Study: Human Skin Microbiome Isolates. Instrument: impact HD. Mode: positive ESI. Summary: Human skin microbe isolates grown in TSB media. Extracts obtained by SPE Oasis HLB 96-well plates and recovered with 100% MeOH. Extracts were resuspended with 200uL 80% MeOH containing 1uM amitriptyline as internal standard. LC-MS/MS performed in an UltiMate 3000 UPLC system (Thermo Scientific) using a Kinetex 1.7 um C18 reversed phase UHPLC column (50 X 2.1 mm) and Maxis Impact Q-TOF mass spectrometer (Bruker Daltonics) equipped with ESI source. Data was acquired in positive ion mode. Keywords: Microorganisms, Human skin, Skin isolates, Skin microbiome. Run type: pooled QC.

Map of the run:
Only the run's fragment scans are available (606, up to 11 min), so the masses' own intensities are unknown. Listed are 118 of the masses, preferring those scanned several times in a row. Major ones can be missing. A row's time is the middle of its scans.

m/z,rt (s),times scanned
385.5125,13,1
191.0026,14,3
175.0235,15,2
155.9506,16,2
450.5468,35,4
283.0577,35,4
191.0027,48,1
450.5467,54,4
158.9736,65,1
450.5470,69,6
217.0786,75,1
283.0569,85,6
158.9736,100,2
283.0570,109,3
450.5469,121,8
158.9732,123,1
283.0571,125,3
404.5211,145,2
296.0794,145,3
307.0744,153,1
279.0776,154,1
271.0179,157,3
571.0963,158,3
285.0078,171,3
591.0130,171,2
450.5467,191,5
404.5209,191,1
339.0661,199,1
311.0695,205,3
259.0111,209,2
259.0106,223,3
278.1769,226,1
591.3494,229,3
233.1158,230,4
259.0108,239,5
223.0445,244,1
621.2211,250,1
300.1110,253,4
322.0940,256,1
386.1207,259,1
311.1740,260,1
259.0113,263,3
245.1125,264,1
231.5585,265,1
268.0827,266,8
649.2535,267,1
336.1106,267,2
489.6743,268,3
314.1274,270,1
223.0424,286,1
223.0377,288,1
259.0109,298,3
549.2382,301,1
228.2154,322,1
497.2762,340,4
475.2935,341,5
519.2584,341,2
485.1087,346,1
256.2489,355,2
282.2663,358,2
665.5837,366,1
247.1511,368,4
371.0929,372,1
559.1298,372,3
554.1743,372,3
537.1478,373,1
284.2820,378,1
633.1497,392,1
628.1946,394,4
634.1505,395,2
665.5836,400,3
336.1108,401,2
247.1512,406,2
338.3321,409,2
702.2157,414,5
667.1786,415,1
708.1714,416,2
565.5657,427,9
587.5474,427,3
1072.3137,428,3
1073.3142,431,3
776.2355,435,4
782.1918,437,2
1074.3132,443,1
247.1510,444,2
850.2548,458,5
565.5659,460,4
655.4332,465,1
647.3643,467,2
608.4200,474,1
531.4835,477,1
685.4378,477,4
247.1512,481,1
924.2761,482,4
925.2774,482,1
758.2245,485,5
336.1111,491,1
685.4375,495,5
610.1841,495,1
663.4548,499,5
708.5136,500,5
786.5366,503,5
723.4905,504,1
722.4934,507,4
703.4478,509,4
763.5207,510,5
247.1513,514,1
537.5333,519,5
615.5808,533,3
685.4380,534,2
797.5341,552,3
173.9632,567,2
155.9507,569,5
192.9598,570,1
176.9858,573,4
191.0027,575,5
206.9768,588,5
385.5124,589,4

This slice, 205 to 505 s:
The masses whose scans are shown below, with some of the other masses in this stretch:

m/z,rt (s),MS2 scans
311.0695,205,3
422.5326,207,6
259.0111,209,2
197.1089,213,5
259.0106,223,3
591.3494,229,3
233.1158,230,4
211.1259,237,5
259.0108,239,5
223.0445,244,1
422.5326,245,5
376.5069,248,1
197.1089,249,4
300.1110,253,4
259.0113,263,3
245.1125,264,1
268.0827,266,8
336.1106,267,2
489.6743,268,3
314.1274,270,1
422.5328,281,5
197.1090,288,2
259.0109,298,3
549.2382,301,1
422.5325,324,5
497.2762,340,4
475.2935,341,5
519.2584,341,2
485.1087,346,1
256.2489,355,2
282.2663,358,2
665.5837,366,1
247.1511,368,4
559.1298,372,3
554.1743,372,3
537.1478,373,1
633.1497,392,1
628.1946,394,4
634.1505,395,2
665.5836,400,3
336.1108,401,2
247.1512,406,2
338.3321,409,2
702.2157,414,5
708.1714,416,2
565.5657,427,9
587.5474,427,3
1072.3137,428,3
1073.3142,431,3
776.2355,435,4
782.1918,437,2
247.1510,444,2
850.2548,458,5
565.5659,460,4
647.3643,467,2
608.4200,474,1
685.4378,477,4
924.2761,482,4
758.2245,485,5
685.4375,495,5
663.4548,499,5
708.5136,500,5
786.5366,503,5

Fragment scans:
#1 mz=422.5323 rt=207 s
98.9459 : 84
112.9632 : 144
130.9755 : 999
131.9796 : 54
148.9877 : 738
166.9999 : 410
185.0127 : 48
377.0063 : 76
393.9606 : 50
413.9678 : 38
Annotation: Reads as inorganic or metal-containing ion.

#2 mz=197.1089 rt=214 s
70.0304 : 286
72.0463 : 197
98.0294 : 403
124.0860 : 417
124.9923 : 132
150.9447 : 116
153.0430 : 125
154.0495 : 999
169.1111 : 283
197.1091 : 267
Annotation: No confident formula. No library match.

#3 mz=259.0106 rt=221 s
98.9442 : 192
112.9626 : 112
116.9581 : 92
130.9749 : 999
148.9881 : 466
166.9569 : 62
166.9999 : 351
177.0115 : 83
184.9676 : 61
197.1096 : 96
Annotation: Reads as inorganic or metal-containing ion. This scan alone may not settle the call.

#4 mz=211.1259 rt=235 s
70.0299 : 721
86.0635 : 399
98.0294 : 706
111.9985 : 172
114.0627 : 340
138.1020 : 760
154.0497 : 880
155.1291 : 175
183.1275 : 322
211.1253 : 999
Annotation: No confident formula. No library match.

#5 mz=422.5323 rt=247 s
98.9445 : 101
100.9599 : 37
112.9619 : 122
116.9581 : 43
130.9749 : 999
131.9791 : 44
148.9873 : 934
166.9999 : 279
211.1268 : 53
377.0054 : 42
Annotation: Reads as inorganic or metal-containing ion.

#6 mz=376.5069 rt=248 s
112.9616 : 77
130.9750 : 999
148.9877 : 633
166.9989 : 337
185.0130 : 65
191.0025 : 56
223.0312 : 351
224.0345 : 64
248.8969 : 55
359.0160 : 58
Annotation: Reads as inorganic or metal-containing ion. This scan alone may not settle the call.

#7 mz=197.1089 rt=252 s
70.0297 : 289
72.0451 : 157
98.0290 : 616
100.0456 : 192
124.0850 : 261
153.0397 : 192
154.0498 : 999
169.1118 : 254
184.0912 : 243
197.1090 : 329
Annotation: No confident formula. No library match.

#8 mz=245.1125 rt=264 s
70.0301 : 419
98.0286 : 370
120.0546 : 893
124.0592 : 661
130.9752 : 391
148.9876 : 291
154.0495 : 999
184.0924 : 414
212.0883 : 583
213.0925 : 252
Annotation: Precursor loses C3H9NO2 to 154.0495. No confident formula. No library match.

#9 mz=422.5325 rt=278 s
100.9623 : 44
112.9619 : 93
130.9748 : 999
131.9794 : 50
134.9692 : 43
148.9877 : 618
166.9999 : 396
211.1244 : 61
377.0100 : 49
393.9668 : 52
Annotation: Reads as inorganic or metal-containing ion.

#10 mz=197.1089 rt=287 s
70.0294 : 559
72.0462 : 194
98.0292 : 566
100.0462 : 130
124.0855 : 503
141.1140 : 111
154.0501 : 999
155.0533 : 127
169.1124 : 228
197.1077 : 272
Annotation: Precursor loses CO to 169.1124. No confident formula. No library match.

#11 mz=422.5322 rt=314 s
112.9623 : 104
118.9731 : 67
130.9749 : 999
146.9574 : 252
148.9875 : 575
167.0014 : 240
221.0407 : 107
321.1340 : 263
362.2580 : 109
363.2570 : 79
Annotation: Reads as inorganic or metal-containing ion. This scan alone may not settle the call.

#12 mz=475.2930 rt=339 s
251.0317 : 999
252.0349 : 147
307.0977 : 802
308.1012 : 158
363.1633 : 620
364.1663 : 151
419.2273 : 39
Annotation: Ion formula probably C26H35N8O+. Another ion of the same compound would help confirm this. Some main peaks are unassigned, so the spectrum may be mixed.

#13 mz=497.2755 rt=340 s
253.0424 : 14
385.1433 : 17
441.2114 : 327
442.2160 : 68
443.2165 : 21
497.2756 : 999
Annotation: Ion formula probably C26H34N8NaO+. This scan alone may not settle the call.
Peak assignments: 497.2756 C26H34N8NaO+ precursor; 441.2114 C22H26N8NaO+ (C4H8 lost)

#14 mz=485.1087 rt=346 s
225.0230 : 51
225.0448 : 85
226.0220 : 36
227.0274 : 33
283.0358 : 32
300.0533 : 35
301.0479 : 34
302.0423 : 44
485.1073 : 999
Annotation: Reads as siloxane background ion. This scan alone may not settle the call.

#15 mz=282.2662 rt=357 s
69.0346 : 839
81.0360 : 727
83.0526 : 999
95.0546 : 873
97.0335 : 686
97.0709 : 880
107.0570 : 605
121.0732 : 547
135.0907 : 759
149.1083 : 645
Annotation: No confident formula. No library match.

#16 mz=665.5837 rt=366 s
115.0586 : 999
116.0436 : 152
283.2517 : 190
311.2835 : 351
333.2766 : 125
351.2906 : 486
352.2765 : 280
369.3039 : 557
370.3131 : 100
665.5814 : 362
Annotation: Ion formula probably C40H77N2O5+. The call may need more than this one scan.

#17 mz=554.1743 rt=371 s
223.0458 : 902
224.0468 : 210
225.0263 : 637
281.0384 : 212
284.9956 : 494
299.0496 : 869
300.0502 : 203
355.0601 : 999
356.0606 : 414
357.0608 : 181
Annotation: Ion formula probably C26H29ClN7O3S+. Another ion of the same compound would help confirm this.

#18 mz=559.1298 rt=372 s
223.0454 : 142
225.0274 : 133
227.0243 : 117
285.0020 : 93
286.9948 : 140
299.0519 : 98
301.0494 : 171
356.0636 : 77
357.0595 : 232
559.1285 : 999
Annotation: Ion formula probably C26H25ClN6NaO3S+. This scan alone may not settle the call.
Candidates for C26H25ClN6O3S [M+Na]+, with the chance of each: 8% N#CCCN(C1CCCC1)S(=O)(=O)c1ccc(Nc2ncc3c(n2)-c2ccc(Cl)cc2NC(=O)C3)cc1; 3% [C-]#[N+]CCN(C1CCCC1)S(=O)(=O)c1ccc(Nc2ncc3c(n2)-c2ccc(Cl)cc2NC(=O)C3)cc1; 89% something else
Peak assignments: 559.1285 C26H25ClN6NaO3S+ precursor; 299.0519 C20H11OS+; 225.0274 C10H6N2NaO3+; 223.0454 C14H9NS+•

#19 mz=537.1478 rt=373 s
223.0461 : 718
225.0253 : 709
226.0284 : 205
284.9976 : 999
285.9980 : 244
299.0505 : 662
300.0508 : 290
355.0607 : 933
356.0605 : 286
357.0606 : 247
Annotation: Ion formula probably C26H26ClN6O3S+. Another ion of the same compound would help confirm this.
Peak assignments: 356.0605 C19H10N5OS+; 355.0607 C15H11N6O3S+; 299.0505 C14H16ClO3S+; 225.0253 C10H10ClN2S+

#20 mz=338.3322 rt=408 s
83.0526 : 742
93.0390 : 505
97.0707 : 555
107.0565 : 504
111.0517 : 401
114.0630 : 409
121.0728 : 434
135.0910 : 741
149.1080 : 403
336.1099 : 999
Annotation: No confident formula. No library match.

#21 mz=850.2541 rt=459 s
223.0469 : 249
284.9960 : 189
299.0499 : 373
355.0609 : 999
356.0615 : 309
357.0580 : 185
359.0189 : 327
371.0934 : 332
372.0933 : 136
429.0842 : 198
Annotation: Ion formula probably C42H44NO18+. Another ion of the same compound would help confirm this.
Peak assignments: 429.0842 C24H15NO7+•; 284.9960 C6H7NO12+•; 223.0469 C10H9NO5+•

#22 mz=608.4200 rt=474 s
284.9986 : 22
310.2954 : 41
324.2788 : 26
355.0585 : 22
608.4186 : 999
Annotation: Ion formula probably C31H64NO6P2+. This scan alone may not settle the call.

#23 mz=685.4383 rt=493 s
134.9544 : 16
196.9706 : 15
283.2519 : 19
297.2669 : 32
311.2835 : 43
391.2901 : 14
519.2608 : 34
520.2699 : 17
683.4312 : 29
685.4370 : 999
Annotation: Ion formula probably C42H63NaO4P+. Another ion of the same compound would help confirm this.

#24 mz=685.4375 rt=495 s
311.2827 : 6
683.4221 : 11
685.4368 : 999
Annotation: The ion is C42H63NaO4P+. Another ion of the same compound would help confirm this.

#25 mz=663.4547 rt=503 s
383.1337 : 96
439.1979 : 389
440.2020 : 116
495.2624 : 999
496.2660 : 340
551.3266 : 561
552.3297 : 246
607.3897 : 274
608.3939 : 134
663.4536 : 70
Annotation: The ion is C42H64O4P+. This scan alone may not settle the call.

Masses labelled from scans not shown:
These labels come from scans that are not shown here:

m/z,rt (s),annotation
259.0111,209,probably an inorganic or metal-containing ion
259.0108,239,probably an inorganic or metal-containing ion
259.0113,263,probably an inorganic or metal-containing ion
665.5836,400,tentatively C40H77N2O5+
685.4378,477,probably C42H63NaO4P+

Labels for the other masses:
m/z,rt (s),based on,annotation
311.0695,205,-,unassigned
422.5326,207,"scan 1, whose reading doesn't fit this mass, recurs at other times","unassigned (perhaps background, or a peak's tail)"
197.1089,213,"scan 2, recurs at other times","unassigned (perhaps background, or a peak's tail)"
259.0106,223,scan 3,probably an inorganic or metal-containing ion
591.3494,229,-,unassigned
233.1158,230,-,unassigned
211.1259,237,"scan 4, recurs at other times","unassigned (perhaps background, or a peak's tail)"
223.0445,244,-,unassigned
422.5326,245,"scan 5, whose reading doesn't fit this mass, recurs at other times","unassigned (perhaps background, or a peak's tail)"
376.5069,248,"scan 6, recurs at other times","probably an inorganic or metal-containing ion (perhaps background, or a peak's tail)"
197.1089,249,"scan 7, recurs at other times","unassigned (perhaps background, or a peak's tail)"
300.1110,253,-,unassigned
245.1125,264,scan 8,unassigned
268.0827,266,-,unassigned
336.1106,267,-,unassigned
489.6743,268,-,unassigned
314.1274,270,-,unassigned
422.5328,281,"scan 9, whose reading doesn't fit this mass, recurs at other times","unassigned (perhaps background, or a peak's tail)"
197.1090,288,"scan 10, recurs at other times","unassigned (perhaps background, or a peak's tail)"
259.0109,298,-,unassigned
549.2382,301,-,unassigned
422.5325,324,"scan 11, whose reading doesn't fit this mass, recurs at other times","unassigned (perhaps background, or a peak's tail)"
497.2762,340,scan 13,tentatively C26H34N8NaO+
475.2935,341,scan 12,tentatively C26H35N8O+ (the spectrum may be mixed)
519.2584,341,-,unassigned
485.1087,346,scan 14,probably a siloxane background ion
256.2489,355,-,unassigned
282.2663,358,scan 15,unassigned
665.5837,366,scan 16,tentatively C40H77N2O5+
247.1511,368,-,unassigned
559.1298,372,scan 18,tentatively C26H25ClN6NaO3S+
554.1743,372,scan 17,tentatively C26H29ClN7O3S+
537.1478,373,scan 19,tentatively C26H26ClN6O3S+
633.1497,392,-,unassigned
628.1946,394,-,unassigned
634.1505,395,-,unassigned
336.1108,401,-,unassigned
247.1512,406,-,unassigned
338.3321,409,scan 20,unassigned
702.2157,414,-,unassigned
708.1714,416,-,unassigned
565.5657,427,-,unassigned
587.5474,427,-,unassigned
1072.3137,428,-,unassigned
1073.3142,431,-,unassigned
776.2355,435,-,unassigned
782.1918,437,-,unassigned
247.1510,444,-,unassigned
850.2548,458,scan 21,tentatively C42H44NO18+
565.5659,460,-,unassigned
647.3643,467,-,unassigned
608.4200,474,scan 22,tentatively C31H64NO6P2+
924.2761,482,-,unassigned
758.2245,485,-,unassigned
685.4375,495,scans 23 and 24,tentatively C42H63NaO4P+
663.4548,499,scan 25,probably C42H64O4P+
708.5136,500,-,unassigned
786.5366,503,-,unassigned